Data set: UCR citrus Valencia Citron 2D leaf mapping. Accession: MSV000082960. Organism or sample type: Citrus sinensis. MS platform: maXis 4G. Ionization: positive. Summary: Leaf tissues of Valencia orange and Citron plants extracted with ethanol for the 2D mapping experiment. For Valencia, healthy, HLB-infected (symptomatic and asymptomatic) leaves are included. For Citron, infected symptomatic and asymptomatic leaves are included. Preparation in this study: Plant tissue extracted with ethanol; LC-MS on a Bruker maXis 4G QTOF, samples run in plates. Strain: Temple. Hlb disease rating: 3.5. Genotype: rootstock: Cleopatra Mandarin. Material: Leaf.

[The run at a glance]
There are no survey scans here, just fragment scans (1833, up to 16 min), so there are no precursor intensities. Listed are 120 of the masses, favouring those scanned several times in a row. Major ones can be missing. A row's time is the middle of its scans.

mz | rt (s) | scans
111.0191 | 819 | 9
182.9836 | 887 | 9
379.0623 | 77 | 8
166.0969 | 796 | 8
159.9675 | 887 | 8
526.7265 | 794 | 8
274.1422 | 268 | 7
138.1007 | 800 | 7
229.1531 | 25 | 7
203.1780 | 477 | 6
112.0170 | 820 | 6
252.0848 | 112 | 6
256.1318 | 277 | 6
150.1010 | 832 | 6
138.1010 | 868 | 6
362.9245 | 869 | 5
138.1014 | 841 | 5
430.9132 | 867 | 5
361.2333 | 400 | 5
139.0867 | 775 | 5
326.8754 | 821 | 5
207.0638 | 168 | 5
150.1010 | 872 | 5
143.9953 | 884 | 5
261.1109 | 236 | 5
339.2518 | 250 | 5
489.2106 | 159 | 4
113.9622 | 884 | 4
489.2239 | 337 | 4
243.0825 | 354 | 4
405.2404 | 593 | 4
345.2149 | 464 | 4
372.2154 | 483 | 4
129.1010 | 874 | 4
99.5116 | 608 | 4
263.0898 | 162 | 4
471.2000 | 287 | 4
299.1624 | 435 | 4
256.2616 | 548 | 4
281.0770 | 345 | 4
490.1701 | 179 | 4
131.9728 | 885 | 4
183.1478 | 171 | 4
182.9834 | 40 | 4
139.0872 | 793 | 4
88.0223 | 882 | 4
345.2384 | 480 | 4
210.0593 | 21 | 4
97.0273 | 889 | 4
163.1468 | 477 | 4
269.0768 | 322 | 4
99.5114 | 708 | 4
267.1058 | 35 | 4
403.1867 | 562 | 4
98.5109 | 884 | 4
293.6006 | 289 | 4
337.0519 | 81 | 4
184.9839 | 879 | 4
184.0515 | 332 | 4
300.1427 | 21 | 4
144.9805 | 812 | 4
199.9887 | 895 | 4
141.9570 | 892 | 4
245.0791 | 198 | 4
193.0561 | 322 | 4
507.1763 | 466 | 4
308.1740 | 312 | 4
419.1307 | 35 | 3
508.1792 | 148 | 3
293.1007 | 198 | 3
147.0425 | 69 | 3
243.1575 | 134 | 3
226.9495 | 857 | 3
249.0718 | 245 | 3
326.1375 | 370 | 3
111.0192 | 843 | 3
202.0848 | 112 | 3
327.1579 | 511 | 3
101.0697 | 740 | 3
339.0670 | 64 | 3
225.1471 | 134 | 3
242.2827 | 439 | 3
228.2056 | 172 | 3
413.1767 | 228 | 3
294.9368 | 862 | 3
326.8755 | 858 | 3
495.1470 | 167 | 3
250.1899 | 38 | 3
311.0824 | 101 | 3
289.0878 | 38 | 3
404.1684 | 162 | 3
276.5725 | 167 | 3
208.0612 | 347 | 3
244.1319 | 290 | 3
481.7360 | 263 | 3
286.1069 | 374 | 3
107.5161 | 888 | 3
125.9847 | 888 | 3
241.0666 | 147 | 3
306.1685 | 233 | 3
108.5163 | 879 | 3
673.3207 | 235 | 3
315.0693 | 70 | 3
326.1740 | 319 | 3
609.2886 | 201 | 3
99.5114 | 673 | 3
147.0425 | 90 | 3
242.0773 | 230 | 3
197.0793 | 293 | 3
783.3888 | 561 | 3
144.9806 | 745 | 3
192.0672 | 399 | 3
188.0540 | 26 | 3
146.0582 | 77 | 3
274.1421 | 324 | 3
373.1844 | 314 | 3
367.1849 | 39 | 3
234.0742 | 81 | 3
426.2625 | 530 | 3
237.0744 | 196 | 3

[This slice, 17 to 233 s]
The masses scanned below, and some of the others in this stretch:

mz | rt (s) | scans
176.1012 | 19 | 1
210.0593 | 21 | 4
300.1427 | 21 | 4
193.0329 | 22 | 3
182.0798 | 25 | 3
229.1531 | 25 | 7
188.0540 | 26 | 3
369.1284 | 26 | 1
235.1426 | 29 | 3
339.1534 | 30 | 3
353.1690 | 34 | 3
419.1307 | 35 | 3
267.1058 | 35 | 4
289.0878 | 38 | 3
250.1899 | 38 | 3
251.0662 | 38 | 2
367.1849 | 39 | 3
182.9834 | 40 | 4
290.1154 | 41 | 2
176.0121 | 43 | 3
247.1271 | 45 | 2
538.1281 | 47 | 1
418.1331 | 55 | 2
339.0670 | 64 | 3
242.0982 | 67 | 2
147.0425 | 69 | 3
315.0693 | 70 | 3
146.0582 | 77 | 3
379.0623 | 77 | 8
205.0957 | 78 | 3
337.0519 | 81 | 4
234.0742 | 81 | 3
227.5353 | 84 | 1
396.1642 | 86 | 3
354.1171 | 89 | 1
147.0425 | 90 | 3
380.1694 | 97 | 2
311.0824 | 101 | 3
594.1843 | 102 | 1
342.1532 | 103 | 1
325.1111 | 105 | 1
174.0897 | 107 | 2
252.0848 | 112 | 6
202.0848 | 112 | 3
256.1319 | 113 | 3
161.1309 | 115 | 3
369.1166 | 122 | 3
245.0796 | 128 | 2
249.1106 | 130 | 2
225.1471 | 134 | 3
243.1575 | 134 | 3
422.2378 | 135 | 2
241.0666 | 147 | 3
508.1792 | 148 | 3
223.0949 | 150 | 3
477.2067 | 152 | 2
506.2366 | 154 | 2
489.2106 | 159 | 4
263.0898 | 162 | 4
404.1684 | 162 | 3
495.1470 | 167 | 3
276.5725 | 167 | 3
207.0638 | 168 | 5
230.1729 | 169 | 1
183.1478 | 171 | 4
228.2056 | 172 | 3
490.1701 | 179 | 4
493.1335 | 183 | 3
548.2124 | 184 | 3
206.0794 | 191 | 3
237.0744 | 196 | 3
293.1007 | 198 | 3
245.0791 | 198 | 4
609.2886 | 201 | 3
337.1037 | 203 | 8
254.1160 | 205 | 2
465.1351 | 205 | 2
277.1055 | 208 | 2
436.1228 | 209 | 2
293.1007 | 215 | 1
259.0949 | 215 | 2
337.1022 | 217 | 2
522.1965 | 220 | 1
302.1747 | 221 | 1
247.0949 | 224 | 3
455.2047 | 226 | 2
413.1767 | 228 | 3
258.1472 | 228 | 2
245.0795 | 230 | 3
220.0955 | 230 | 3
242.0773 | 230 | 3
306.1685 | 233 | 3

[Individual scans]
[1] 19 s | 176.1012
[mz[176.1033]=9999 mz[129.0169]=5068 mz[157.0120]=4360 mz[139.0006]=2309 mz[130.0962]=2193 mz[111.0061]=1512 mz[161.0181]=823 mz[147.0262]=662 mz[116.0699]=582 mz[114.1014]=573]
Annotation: Neutral losses: CH2O2 to 130.0962. Fragments with one fitting formula: 130.0962 C5H12N3O+, 116.0699 C5H10NO2+, 114.1014 C5H12N3+. Formula: undetermined. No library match.

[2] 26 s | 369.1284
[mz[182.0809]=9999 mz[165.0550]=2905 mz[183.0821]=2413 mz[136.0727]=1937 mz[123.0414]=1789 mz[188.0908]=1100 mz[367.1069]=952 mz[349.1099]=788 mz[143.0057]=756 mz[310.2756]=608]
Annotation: Tentative composition C16H21N2O8+. This scan alone may not settle the call.

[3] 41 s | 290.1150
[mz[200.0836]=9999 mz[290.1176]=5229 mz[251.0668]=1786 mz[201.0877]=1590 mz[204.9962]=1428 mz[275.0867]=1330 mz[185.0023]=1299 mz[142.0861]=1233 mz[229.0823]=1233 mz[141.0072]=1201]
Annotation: Formula candidates: C11H20N3O4S+ 0.15. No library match.

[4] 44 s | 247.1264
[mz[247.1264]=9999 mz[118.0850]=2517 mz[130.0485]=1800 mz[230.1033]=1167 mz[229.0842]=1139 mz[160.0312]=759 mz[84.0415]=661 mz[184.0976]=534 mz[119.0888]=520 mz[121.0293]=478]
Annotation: Tentative composition C10H19N2O5+.

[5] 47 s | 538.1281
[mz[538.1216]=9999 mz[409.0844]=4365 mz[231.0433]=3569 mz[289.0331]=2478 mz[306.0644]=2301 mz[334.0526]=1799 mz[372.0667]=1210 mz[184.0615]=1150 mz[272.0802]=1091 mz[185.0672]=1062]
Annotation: Neutral losses: C5H7NO3 to 409.0844. Formula candidates: C17H29N3NaO13S+ 0.35. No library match.

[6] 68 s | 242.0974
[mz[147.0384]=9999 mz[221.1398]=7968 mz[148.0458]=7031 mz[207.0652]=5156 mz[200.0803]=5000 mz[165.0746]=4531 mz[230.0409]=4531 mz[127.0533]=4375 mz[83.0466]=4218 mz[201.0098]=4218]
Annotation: Tentative composition C9H17NNaO5+. Another ion of the same compound would help confirm this. Some main peaks are unassigned, so the spectrum may be mixed.

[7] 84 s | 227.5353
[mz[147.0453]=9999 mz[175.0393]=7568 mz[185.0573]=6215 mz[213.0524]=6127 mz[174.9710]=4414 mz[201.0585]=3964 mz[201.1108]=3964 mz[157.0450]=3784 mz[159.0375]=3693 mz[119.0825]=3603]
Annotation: Formula: undetermined. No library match.

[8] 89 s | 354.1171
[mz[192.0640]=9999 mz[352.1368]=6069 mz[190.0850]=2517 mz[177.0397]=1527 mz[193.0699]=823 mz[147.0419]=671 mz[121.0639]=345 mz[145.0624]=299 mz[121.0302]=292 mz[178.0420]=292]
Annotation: Tentative composition C16H20NO8+. This scan alone may not settle the call. (p = 0.60).
Peak assignments: 147.0419 C9H7O2+; 177.0397 C9H7NO3+•; 190.0850 C11H12NO2+; 192.0640 C10H10NO3+

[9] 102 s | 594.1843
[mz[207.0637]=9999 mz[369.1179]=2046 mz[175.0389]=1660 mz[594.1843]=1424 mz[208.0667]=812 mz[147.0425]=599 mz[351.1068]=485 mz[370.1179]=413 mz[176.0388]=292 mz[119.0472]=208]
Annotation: Formula candidates: C28H33N3NaO8S+ 0.32. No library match.

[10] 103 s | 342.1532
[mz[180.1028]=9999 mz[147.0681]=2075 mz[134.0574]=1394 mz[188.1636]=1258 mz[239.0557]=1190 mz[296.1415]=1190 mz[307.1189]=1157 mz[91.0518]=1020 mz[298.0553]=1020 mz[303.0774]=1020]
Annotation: Tentative composition C16H24NO7+. This scan alone may not settle the call.

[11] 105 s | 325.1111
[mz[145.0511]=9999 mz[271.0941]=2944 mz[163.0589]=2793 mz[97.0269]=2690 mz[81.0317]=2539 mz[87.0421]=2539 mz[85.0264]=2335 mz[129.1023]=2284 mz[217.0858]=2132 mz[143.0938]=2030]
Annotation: Neutral losses: C6H10O5 to 163.0589. Formula: undetermined. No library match.

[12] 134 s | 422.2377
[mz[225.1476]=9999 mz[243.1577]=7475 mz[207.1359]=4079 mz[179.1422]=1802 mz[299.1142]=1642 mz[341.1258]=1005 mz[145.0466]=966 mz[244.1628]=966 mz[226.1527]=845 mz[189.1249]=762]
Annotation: C19H36NO9+; most likely C19H32O9 as [M+NH4]+. No structure assigned. This scan alone may not settle the call. (p = 0.73).
Peak assignments: 179.1422 C12H19O+; 189.1249 C13H17O+; 207.1359 C13H19O2+; 225.1476 C13H21O3+; 243.1577 C13H23O4+

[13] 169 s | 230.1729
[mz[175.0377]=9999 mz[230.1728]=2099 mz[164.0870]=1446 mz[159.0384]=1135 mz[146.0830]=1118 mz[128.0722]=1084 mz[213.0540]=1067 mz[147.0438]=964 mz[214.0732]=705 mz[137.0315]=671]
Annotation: Tentative composition C12H24NO3+.

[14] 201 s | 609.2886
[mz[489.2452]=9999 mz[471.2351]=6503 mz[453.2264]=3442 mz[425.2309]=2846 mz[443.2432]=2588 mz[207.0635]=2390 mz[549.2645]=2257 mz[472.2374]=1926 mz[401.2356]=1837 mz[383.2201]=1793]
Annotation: Tentative composition C31H45O12+. This scan alone may not settle the call. (p = 0.65).
Peak assignments: 207.0635 C11H11O4+; 401.2356 C17H37O10+; 443.2432 C19H39O11+; 471.2351 C27H35O7+; 489.2452 C27H37O8+; 549.2645 C29H41O10+ (loss of C2H4O2)

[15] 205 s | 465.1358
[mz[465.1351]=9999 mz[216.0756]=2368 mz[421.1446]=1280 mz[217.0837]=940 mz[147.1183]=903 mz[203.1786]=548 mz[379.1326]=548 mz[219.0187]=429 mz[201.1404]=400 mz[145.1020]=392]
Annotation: Neutral losses: CO2 to 421.1446. Formula: undetermined. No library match.

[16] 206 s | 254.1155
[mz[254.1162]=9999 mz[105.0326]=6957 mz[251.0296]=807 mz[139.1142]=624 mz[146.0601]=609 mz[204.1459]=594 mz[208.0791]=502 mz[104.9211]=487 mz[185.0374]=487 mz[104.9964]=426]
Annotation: Tentative composition C16H16NO2+. (p = 0.84).
Peak assignments: 105.0326 C7H5O+; 254.1162 precursor

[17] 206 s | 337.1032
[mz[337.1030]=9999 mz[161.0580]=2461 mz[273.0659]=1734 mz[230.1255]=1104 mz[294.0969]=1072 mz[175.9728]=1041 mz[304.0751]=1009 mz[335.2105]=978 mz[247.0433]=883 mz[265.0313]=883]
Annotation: Tentative composition C20H17O5+. This scan alone may not settle the call.

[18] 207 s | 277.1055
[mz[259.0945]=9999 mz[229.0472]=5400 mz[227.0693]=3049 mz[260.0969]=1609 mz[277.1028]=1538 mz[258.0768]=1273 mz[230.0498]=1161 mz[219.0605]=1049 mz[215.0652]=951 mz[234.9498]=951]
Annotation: C15H17O5+; most likely C15H16O5 as [M+H]+. No structure assigned. This scan alone may not settle the call. (p = 0.78).
Peak assignments: 227.0693 C14H11O3+; 229.0472 C13H9O4+; 259.0945 C15H15O4+ (loss of H2O); 277.1028 precursor
Structure candidates for C15H16O5 [M+H]+, most likely first: 8% Ascochitine, CCC(C)c1occ2c(O)c(C(=O)O)c(=O)cc-2c1C; 8% COc1c2c(cc3ccc(=O)oc13)CC(O)C(C)(C)O2; 84% not listed

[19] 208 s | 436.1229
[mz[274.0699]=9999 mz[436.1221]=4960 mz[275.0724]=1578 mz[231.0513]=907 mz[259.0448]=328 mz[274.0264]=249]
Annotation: Composition C20H22NO10+; not identified further.

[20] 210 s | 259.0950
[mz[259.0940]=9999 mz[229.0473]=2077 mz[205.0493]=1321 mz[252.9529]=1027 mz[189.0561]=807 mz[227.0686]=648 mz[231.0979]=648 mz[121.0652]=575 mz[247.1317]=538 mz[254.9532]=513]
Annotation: Tentative composition C15H15O4+.

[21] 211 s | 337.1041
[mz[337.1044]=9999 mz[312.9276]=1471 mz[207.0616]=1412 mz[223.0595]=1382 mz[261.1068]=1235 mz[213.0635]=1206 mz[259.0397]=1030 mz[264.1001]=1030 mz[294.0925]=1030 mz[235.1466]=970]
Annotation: Tentative composition C20H17O5+. This scan alone may not settle the call.

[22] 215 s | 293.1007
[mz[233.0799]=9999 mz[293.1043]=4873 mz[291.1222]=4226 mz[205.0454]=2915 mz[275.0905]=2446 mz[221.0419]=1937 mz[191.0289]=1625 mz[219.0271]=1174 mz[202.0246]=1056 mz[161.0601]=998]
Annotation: Tentative composition C15H17O6+.

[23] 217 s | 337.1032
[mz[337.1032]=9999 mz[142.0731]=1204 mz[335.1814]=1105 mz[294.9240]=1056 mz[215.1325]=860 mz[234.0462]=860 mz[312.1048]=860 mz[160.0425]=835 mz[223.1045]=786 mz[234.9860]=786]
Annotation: Tentative composition C20H17O5+. This scan alone may not settle the call.

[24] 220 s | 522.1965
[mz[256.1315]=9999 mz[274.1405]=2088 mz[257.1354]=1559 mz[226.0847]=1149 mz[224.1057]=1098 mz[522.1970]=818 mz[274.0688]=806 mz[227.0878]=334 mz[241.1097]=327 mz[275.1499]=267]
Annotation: Tentative composition C25H32NO11+. (p = 0.79).
Peak assignments: 224.1057 C15H14NO+; 226.0847 C14H12NO2+; 256.1315 C16H18NO2+; 274.0688 C14H12NO5+; 274.1405 C16H20NO3+; 522.1970 precursor

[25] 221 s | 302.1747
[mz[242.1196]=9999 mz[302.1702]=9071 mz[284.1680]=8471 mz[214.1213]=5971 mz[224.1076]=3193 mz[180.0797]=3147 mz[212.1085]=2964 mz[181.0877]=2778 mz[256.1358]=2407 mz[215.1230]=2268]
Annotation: Formula: undetermined. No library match.

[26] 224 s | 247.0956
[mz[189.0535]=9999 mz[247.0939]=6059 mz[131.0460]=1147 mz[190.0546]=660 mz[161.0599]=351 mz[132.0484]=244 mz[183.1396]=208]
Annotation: C14H15O4+; most likely C14H14O4 as [M+H]+. No structure assigned. This scan alone may not settle the call. (p = 0.77).
Peak assignments: 189.0535 C11H9O3+ (loss of C3H6O); 247.0939 precursor
Structure candidates for C14H14O4 [M+H]+, most likely first: 18% Diallyl phthalate, C=CCOC(=O)c1ccccc1C(=O)OCC=C; 7% 7-methoxy-8-(3-oxobutyl)chromen-2-one, COc1ccc2ccc(=O)oc2c1CCC(C)=O; 3% 8-methoxy-3-methylidene-4-(2-oxopropyl)-4H-chromen-2-one, C=C1C(=O)Oc2c(OC)cccc2C1CC(C)=O; 72% not listed

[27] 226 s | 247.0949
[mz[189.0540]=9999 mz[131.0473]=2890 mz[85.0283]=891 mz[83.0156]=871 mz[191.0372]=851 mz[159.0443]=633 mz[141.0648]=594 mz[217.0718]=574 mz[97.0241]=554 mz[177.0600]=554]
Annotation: Fragments with one fitting formula: 141.0648 C6H9N2O2+, 85.0283 C4H5O2+. Formula: undetermined. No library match.

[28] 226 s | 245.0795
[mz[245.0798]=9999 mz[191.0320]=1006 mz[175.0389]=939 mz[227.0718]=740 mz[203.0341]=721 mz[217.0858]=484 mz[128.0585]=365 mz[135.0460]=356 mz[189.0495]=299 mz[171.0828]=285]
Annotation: Composition C14H13O4+; not identified further. This scan alone may not settle the call.

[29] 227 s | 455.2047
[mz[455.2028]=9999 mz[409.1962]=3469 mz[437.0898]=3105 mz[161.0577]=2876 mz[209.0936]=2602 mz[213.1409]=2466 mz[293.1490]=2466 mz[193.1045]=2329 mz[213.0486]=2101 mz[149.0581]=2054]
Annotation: Tentative composition C26H31O7+. This scan alone may not settle the call.

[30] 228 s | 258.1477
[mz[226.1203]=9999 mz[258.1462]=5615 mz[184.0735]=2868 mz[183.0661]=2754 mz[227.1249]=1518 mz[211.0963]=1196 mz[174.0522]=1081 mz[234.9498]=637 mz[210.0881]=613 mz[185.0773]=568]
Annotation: C16H20NO2+; most likely C16H19NO2 as [M+H]+. No structure assigned. (p = 0.71).
Peak assignments: 183.0661 C12H9NO+•; 211.0963 C14H13NO+•; 226.1203 C15H16NO+ (loss of CH4O); 258.1462 precursor

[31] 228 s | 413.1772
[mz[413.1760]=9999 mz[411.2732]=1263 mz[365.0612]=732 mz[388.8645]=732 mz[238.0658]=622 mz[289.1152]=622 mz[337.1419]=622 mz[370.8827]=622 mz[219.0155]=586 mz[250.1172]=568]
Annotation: Tentative composition C18H30NaO9+. This scan alone may not settle the call.

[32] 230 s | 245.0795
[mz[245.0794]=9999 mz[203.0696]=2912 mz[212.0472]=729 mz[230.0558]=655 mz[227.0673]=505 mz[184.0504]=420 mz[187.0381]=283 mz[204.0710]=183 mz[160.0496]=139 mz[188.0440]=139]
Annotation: Composition C14H13O4+; not identified further. This scan alone may not settle the call.

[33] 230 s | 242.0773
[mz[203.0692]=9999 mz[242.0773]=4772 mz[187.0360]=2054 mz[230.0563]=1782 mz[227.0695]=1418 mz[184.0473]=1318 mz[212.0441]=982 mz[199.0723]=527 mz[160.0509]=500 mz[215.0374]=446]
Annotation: Tentative composition C12H13NNaO3+. This scan alone may not settle the call. (p = 0.75).
Peak assignments: 184.0473 C10H9NaO2+•; 203.0692 C12H11O3+ (loss of H2NNa); 242.0773 precursor

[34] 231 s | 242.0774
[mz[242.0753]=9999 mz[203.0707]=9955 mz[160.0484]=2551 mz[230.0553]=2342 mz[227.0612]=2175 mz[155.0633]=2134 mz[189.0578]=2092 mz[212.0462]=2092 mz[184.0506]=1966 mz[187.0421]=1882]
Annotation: Tentative composition C12H13NNaO3+. This scan alone may not settle the call.

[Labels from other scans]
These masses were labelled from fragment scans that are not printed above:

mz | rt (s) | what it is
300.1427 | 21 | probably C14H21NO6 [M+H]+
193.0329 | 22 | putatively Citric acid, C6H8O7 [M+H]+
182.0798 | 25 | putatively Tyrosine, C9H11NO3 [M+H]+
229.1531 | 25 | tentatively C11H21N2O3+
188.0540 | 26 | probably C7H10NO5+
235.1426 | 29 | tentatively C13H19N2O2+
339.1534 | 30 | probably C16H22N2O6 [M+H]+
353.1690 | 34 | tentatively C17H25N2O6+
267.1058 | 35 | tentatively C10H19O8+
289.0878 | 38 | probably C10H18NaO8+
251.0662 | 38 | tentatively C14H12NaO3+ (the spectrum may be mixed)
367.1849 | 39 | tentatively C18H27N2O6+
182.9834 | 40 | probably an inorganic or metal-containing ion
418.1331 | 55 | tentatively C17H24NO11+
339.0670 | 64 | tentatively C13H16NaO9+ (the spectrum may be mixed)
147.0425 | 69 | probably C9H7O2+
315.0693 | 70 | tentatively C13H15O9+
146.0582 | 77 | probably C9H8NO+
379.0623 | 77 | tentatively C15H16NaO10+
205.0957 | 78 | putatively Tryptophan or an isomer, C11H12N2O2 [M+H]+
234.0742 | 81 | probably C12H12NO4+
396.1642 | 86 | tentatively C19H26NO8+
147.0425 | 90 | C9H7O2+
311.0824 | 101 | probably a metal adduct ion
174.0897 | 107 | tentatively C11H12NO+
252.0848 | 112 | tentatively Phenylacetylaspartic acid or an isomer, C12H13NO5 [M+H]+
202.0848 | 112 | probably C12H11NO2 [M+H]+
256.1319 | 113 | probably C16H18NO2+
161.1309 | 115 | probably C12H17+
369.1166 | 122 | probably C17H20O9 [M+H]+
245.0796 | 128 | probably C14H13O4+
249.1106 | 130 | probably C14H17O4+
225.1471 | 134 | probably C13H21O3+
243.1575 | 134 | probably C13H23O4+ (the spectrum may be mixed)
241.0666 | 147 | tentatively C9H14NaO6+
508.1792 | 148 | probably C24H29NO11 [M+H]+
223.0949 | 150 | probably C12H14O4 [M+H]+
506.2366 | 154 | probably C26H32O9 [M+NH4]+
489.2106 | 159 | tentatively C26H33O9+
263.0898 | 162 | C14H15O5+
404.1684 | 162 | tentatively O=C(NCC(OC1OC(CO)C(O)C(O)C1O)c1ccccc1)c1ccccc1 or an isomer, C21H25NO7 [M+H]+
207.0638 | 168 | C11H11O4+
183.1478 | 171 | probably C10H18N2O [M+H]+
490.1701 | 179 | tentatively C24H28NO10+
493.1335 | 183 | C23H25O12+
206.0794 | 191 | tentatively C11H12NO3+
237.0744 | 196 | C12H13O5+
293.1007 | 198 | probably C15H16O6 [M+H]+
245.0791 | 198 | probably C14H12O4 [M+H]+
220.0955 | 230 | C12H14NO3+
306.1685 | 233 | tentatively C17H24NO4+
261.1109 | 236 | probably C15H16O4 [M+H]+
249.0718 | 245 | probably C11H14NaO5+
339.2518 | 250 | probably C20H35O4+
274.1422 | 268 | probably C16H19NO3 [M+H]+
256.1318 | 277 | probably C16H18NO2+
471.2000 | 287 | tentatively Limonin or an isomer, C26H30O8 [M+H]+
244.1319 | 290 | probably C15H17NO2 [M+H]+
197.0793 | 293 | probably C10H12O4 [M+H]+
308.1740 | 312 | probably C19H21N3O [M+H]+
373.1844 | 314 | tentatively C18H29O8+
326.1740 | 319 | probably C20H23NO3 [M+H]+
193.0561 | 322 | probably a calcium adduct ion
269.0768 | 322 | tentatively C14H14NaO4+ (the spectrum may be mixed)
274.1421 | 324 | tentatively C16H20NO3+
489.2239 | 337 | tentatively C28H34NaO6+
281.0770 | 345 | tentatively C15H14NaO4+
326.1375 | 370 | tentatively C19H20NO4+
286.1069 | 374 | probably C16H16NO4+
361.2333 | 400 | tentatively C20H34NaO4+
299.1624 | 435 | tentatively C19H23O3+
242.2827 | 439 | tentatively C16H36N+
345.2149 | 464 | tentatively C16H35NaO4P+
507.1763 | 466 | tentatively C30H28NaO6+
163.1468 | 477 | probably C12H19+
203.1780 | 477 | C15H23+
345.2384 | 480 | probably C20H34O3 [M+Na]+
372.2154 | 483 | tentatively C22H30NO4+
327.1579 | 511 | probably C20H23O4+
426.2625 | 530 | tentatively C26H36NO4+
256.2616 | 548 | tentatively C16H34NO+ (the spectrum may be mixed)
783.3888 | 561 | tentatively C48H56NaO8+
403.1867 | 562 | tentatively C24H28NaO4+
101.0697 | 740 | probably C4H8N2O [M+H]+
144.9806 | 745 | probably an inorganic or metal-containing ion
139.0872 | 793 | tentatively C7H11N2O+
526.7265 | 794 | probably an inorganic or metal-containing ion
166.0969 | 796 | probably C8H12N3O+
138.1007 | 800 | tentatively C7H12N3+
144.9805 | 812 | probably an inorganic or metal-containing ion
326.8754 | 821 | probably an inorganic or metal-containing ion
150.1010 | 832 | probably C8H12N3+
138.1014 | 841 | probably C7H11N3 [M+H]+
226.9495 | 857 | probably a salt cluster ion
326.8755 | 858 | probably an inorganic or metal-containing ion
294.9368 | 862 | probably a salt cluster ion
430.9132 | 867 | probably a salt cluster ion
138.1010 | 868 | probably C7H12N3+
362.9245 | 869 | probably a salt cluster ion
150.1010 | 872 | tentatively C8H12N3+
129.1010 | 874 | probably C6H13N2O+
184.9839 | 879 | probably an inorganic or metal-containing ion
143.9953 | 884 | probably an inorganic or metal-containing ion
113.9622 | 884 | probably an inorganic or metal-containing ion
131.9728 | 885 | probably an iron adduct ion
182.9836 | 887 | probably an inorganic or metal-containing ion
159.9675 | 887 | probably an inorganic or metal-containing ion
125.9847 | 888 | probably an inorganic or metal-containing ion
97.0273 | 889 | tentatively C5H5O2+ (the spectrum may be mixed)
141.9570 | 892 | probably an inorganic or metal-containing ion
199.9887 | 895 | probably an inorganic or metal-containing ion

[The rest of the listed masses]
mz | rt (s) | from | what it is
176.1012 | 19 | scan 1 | not assigned
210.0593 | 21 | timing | probably [M+NH4]+ of the molecule that gives 193.0329 (putatively Citric acid)
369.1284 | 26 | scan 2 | tentatively C16H21N2O8+
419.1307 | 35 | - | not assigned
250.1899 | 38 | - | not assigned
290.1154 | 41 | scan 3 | not assigned
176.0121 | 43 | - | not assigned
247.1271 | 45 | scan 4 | tentatively C10H19N2O5+
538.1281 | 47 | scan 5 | not assigned
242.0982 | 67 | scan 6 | tentatively C9H17NNaO5+ (the spectrum may be mixed)
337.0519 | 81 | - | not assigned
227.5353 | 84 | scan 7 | not assigned
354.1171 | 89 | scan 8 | tentatively C16H20NO8+
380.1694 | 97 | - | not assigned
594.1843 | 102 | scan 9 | not assigned
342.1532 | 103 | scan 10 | tentatively C16H24NO7+
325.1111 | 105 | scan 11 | not assigned
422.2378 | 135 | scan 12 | probably C19H32O9 [M+NH4]+
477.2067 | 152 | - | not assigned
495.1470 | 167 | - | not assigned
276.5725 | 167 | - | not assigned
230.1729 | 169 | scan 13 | tentatively C12H24NO3+
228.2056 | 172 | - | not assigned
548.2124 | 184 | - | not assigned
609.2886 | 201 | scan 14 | tentatively C31H45O12+
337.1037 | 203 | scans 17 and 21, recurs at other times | tentatively C20H17O5+ (perhaps background, or a peak's tail)
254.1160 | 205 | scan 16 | tentatively C16H16NO2+
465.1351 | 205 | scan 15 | not assigned
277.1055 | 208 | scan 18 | probably C15H16O5 [M+H]+
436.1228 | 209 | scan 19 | probably C20H22NO10+
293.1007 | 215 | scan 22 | tentatively C15H17O6+
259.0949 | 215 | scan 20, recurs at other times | tentatively C15H15O4+ (perhaps background, or a peak's tail)
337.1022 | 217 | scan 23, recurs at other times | tentatively C20H17O5+ (perhaps background, or a peak's tail)
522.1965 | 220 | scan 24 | tentatively C25H32NO11+
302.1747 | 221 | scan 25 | not assigned
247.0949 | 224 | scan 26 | probably C14H14O4 [M+H]+
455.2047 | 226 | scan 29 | tentatively C26H31O7+
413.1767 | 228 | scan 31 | tentatively C18H30NaO9+
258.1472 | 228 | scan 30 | probably C16H19NO2 [M+H]+
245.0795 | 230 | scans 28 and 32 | probably C14H13O4+
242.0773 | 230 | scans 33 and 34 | tentatively C12H13NNaO3+
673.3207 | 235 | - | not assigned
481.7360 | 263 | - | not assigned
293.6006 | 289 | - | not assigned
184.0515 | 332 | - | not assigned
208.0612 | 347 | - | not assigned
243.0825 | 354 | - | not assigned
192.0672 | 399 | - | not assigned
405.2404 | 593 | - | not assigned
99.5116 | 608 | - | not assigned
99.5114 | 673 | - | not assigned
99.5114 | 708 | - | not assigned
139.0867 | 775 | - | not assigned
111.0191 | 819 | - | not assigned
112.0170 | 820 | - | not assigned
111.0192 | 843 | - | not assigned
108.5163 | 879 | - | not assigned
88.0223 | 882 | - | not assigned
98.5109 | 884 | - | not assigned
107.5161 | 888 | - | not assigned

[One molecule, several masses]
- At 22 s, 2 masses probably come from one molecule, putatively Citric acid (C6H8O7): 193.0329 [M+H]+ and 210.0593 [M+NH4]+.